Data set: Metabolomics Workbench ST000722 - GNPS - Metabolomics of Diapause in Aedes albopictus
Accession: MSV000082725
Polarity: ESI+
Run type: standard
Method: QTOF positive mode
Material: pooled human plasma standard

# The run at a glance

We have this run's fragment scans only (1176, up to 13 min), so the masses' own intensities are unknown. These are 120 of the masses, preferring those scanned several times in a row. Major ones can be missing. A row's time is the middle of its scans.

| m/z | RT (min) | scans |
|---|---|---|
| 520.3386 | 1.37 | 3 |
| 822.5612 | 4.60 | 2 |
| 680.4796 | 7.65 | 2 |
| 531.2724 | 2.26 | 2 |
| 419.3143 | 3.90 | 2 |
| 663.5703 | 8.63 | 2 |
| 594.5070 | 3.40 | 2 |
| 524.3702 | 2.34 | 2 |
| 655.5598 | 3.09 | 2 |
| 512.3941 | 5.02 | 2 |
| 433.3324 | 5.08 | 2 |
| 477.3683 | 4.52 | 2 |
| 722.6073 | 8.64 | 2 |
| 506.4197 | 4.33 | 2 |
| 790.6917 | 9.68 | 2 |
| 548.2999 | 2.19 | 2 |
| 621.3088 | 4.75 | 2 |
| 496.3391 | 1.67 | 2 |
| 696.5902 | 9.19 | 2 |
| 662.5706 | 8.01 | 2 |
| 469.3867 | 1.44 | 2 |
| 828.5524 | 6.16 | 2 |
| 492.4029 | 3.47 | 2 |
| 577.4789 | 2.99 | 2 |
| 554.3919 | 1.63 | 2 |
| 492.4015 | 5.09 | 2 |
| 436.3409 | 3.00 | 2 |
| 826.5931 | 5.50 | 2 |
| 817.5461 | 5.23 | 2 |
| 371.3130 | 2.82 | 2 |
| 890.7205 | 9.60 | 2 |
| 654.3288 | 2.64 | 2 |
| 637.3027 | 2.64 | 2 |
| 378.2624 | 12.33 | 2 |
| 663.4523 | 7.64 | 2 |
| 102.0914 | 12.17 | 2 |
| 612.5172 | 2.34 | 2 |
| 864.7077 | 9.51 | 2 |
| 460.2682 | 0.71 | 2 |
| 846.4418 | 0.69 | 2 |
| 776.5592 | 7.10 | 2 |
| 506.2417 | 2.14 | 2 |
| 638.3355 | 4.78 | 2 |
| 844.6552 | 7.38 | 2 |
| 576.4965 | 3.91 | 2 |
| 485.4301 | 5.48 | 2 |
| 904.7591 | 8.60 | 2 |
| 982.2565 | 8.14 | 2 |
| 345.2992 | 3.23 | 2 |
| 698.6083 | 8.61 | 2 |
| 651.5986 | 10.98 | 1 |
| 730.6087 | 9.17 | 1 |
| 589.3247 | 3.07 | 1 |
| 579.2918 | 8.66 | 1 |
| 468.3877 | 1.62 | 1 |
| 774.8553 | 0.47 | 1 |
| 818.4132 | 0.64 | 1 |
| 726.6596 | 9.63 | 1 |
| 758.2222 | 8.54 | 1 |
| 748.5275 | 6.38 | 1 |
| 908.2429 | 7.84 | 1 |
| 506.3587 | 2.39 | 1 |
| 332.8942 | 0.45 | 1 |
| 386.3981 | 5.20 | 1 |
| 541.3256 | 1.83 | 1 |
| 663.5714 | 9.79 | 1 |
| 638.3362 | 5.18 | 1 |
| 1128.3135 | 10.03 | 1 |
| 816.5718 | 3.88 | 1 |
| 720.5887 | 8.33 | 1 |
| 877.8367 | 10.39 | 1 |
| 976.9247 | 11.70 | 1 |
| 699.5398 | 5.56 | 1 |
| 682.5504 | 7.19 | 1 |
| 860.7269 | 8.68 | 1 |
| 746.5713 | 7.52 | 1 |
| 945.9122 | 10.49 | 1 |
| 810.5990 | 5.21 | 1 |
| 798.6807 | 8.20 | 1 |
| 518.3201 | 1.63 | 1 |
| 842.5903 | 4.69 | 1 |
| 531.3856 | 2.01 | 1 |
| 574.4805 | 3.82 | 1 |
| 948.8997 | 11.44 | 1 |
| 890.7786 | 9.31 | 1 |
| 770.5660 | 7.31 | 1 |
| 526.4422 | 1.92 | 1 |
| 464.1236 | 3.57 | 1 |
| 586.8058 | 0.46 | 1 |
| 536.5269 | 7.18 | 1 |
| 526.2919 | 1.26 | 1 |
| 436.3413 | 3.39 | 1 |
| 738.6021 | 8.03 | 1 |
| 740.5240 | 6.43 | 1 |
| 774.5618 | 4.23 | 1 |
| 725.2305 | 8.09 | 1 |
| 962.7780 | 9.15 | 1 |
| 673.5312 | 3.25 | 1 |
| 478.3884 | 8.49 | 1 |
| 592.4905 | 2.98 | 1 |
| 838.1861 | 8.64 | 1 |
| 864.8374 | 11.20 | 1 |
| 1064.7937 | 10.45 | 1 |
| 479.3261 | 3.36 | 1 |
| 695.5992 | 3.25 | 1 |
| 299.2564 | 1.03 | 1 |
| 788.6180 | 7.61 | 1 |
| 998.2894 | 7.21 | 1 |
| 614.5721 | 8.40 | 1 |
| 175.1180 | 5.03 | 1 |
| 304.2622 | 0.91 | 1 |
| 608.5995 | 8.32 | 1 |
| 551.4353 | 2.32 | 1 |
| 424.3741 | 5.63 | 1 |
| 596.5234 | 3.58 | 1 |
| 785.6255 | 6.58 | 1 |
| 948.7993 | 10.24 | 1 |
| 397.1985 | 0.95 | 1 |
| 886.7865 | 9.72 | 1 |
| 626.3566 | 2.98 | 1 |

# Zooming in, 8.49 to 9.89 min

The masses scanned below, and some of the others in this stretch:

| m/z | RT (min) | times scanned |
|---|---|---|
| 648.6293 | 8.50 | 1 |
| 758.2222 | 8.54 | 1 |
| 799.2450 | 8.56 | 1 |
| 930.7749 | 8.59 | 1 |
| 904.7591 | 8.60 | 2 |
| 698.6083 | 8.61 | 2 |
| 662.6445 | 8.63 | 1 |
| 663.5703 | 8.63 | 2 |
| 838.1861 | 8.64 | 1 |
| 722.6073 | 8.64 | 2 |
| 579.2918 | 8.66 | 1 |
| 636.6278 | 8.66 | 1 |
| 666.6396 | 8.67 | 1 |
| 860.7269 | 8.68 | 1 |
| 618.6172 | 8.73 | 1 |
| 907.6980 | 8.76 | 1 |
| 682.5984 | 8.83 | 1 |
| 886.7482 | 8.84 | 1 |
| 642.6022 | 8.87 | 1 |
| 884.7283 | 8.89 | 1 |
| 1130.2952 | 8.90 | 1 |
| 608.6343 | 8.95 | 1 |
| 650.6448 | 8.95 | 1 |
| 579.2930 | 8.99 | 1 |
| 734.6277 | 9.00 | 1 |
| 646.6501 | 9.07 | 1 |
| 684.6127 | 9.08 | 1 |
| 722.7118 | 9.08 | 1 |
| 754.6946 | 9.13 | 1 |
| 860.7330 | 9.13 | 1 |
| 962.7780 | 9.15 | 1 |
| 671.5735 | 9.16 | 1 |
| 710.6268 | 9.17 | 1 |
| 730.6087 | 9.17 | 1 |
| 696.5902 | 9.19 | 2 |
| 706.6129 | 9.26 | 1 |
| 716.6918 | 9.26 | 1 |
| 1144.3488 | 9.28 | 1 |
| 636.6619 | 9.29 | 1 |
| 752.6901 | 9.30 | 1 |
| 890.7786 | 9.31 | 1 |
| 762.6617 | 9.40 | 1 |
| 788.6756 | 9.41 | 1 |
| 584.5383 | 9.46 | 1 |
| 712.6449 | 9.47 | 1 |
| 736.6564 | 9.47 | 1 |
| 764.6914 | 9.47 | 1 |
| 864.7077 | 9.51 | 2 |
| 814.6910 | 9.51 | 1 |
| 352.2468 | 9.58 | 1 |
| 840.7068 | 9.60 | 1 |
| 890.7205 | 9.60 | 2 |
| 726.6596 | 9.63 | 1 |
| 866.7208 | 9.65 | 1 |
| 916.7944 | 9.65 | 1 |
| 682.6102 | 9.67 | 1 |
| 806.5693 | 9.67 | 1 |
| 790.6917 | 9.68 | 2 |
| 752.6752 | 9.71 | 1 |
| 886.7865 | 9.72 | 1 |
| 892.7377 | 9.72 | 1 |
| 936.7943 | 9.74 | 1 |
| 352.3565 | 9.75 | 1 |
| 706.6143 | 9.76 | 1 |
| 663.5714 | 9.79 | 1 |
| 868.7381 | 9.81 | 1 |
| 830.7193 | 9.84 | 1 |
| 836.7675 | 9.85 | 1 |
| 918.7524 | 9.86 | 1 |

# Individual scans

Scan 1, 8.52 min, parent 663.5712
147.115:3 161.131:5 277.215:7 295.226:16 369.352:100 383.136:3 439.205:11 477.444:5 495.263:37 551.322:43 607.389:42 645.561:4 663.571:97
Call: Assigned ions: 369.352 C27H45+, 295.226 C18H31O3+. Likely formula C45H74O3 ([M+H]+, ion C45H75O3+).

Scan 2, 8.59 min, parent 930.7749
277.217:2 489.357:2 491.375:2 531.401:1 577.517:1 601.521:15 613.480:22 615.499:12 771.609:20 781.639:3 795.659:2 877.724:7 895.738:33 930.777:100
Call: Fragments: 895.738 C57H99O7+, 877.724 C57H97O6+, 771.609 C48H83O7+, 615.499 C39H67O5+, 613.480 C39H65O5+, 601.521 C39H69O4+. Likely formula C57H100O8 ([M+NH4]+, ion C57H104NO8+). (p = 0.94) Likely class: Glycerolipids.

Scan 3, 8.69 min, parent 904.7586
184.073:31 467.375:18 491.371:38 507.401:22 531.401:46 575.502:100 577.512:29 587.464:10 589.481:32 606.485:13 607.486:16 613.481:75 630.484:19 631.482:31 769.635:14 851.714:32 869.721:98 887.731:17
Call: Mass differences fit NH3 to 887.731, H2O + NH3 to 869.721.

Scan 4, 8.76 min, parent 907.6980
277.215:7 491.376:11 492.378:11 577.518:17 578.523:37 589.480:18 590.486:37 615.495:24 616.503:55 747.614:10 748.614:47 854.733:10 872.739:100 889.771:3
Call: Ion formula C55H96NaO8+; adduct and structure open. (p = 0.97) Likely class: Glycerolipids. This ion alone may not settle the call.

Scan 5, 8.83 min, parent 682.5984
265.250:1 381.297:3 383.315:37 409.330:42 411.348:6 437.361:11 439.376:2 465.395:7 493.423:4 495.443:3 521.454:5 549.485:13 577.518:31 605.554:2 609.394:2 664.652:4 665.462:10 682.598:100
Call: Level 3: TG 38:1 | C41H76O6 | [M+NH4]+.

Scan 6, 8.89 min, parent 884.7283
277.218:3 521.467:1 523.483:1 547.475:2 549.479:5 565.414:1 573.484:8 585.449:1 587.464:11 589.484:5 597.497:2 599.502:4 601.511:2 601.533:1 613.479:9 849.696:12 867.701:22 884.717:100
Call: Likely formula C55H94O7 ([M+NH4]+, ion C55H98NO7+). (p = 0.94) Likely class: Glycerolipids.

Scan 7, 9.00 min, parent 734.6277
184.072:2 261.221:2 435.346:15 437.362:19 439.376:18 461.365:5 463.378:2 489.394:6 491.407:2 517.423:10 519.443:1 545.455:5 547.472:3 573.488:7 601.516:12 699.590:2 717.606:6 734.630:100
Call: Level 3: TG 42:3 | C45H80O6 | [M+NH4]+.

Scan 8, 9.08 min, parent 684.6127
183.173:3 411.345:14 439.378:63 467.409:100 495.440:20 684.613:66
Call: Fragment formulas: 467.409 C29H55O4+, 439.378 C27H51O4+. triacylglycerol; TG 38:0; C41H78O6; [M+NH4]+. Only the total of carbons and double bonds is known.

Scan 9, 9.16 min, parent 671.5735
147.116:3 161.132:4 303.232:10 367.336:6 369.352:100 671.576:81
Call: Likely the lipid CE 20:5 (C47H74O2, [M+H]+). (p = 0.75)

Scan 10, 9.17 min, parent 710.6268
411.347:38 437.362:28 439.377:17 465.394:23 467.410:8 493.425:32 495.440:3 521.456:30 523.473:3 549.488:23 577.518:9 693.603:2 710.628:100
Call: triacylglycerol; TG 40:1; C43H80O6; [M+NH4]+. Only the total of carbons and double bonds is known.

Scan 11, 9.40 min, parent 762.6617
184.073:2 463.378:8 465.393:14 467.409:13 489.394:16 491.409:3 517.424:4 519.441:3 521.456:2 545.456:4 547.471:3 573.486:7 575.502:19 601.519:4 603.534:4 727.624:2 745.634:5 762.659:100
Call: Lipid: TG 44:3 (C47H84O6, [M+NH4]+).

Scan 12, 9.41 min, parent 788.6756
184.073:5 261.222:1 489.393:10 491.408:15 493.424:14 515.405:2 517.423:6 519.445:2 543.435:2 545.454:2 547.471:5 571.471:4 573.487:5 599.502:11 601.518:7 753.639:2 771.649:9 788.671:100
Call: Assigned ions: 599.502 C39H67O4+, 493.424 C31H57O4+, 491.408 C31H55O4+, 489.393 C31H53O4+. Level 3: TG 46:4 | C49H86O6 | [M+NH4]+.

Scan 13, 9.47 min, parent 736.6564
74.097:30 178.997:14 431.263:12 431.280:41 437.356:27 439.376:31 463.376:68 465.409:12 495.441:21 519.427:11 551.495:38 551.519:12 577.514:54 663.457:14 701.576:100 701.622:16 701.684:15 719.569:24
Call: Mass differences fit H2O + NH3 to 701.622. Small ions: 74.097 C4H12N+.

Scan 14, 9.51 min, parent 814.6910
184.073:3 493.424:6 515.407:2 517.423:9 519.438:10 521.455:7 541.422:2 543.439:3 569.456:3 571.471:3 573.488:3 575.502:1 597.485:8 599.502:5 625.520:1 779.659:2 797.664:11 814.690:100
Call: Fragments: 797.664 C51H89O6+, 519.438 C33H59O4+. Level 3: TG 48:5 | C51H88O6 | [M+NH4]+.

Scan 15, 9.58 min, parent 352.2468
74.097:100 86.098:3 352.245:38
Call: Best ion formula, uncertain: C20H34NO4+. This scan alone may not settle the call. (p = 0.87)

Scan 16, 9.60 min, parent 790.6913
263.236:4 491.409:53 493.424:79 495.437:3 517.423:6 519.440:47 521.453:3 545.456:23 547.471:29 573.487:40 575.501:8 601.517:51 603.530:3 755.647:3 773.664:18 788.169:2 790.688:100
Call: Assigned ions: 601.517 C39H69O4+, 519.440 C33H59O4+, 493.424 C31H57O4+, 491.409 C31H55O4+. Lipid: TG 46:3 (C49H88O6, [M+NH4]+).

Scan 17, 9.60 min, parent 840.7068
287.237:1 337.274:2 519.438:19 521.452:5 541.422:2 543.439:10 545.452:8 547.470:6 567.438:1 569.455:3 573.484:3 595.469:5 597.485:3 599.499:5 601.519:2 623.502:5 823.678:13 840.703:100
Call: Fragments: 823.678 C53H91O6+, 519.438 C33H59O4+. Lipid: TG 50:6 (C53H90O6, [M+NH4]+). Only the total of carbons and double bonds is known.

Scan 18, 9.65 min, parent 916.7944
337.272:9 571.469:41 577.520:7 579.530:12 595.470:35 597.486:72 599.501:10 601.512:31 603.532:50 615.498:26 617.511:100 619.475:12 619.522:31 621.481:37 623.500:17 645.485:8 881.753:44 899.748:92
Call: Likely formula C57H102O7 ([M+NH4]+, ion C57H106NO7+).

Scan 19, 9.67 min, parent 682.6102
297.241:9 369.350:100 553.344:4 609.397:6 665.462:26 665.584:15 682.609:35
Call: Likely the lipid CE 18:2;O (C45H76O3, [M+NH4]+). This scan alone may not settle the call. (p = 0.86)

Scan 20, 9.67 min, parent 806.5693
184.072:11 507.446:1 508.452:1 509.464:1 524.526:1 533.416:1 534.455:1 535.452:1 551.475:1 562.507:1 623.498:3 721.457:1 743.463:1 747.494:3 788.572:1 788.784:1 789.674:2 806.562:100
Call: Fragment formulas: 747.494 C43H72O8P+, 623.498 C34H72O7P+, 535.452 C37H59O2+. Ion formula C46H81NO8P+; adduct and structure open. (p = 0.97) Likely class: Glycerophospholipids.

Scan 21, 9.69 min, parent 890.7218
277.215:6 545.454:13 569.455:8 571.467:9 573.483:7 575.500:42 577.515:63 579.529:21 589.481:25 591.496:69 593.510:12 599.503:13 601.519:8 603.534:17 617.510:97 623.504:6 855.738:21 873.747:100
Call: Ion formula C57H96NO6+; adduct and structure open. (p = 0.96) Likely class: Glycerolipids.

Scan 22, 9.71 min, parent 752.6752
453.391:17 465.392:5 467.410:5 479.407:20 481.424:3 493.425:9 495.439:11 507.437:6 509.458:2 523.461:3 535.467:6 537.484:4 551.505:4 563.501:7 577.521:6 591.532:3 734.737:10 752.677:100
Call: triacylglycerol; TG 43:1; C46H86O6; [M+NH4]+. Only the total of carbons and double bonds is known.

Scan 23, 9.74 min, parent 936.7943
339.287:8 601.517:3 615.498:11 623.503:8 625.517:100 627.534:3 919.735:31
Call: Peaks explained: 625.517 C41H69O4+, 623.503 C41H67O4+, 615.498 C39H67O5+, 339.287 C21H39O3+. [M+NH4]+ of TG 57:7, C60H102O6 (rule-based lipid annotation). Sum composition; the individual chains are not resolved.

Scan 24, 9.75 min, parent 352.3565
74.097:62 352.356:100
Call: Tentative formulas, best first: C23H46NO+, score 0.83. Top candidate: [M+H]+ of C23H45NO. Small ions: 74.097 C4H12N+.

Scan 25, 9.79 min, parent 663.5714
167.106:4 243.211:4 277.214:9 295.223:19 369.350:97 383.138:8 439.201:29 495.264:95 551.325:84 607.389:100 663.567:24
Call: Assigned ions: 369.350 C27H45+, 243.211 C18H27+. Likely formula C45H74O3 ([M+H]+, ion C45H75O3+).

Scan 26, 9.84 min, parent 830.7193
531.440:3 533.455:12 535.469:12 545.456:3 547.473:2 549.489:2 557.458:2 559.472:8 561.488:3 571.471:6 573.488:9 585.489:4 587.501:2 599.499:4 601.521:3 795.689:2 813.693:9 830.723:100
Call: Lipid: TG 49:4 (C52H92O6, [M+NH4]+).

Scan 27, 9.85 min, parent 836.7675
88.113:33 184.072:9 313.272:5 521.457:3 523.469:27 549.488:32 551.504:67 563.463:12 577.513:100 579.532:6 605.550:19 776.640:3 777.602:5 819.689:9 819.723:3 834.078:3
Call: Ion formula C52H102NO6+; adduct and structure open. (p = 0.99) Likely class: Glycerolipids.

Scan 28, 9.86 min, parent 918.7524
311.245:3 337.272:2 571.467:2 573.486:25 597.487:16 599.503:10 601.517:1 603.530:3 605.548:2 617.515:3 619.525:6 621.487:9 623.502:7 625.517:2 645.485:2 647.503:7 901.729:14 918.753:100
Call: Assigned product ions: 597.487 C39H65O4+, 573.486 C37H65O4+. Level 3: TG 56:9 | C59H96O6 | [M+NH4]+.

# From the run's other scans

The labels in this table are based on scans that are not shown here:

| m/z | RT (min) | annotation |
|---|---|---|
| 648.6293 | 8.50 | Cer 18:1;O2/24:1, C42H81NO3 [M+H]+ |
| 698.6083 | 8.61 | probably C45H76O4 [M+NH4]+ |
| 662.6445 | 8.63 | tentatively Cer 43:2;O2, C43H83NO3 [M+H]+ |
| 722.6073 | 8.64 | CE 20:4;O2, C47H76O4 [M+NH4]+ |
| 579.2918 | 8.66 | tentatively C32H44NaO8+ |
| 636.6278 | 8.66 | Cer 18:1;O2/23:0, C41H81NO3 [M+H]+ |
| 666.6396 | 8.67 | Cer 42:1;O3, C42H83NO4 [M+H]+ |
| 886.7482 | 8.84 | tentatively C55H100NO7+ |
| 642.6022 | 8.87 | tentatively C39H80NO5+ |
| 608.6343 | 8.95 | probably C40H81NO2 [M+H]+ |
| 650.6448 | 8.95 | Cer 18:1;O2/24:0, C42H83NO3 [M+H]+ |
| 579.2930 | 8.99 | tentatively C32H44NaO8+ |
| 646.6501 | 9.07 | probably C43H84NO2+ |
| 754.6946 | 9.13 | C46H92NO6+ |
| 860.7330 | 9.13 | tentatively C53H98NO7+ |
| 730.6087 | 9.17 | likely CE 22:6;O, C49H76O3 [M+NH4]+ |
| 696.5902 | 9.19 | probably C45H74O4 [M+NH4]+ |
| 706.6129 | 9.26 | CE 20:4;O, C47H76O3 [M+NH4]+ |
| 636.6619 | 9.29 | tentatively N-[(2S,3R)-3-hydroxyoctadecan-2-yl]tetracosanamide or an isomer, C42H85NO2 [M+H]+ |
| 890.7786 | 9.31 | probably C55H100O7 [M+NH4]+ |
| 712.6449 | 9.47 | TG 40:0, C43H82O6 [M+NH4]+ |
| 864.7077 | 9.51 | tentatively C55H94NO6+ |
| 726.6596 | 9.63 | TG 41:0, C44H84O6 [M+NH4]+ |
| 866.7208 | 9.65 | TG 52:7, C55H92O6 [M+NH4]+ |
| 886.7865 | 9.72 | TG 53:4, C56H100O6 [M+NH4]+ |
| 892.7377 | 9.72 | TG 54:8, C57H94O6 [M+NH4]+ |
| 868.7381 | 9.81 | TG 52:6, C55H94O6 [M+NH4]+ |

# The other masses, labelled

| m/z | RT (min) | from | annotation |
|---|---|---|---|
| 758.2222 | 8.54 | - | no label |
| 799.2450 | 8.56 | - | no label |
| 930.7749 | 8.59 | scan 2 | probably C57H100O8 [M+NH4]+ |
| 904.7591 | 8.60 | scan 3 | no label |
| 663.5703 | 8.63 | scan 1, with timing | probably [M+H-H2O]+ of the molecule that gives 698.6083 (C45H76O4) |
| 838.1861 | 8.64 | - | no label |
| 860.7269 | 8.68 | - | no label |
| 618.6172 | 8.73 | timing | probably [M+H-H2O]+ of the molecule that gives 636.6278 (Cer 18:1;O2/23:0) |
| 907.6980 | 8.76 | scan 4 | probably C55H96NaO8+ |
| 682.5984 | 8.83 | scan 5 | TG 38:1, C41H76O6 [M+NH4]+ |
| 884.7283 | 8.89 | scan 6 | probably C55H94O7 [M+NH4]+ |
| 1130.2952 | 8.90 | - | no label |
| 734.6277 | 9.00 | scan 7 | TG 42:3, C45H80O6 [M+NH4]+ |
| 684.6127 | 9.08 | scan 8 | TG 38:0, C41H78O6 [M+NH4]+ |
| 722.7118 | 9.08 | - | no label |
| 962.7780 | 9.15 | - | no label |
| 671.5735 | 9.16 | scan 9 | likely CE 20:5, C47H74O2 [M+H]+ |
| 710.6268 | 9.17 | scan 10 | TG 40:1, C43H80O6 [M+NH4]+ |
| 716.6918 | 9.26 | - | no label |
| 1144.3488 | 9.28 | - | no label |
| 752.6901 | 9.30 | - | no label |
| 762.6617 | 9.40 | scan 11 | TG 44:3, C47H84O6 [M+NH4]+ |
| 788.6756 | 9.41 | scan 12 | TG 46:4, C49H86O6 [M+NH4]+ |
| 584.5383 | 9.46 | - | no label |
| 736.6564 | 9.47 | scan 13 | no label |
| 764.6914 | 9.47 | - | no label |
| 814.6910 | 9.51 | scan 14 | TG 48:5, C51H88O6 [M+NH4]+ |
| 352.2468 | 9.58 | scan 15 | tentatively C20H34NO4+ |
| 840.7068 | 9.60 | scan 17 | TG 50:6, C53H90O6 [M+NH4]+ |
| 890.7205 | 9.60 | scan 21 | C57H96NO6+ |
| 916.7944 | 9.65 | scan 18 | probably C57H102O7 [M+NH4]+ |
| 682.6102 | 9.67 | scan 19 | likely CE 18:2;O, C45H76O3 [M+NH4]+ |
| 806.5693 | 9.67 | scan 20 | C46H81NO8P+ |
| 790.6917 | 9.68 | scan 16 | TG 46:3, C49H88O6 [M+NH4]+ |
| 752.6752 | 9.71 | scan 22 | TG 43:1, C46H86O6 [M+NH4]+ |
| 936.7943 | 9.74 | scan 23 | TG 57:7, C60H102O6 [M+NH4]+ |
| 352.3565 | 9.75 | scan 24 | no label |
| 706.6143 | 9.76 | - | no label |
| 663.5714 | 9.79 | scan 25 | probably C45H74O3 [M+H]+ |
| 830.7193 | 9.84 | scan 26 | TG 49:4, C52H92O6 [M+NH4]+ |
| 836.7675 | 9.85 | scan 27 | C52H102NO6+ |
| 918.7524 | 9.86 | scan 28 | TG 56:9, C59H96O6 [M+NH4]+ |

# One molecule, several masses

- At 8.61 min, 2 masses probably come from one molecule, C45H76O4: 698.6083 [M+NH4]+ and 663.5703 [M+H-H2O]+.
- At 8.66 min, 2 masses probably come from one molecule, Cer 18:1;O2/23:0 (C41H81NO3): 636.6278 [M+H]+ and 618.6172 [M+H-H2O]+.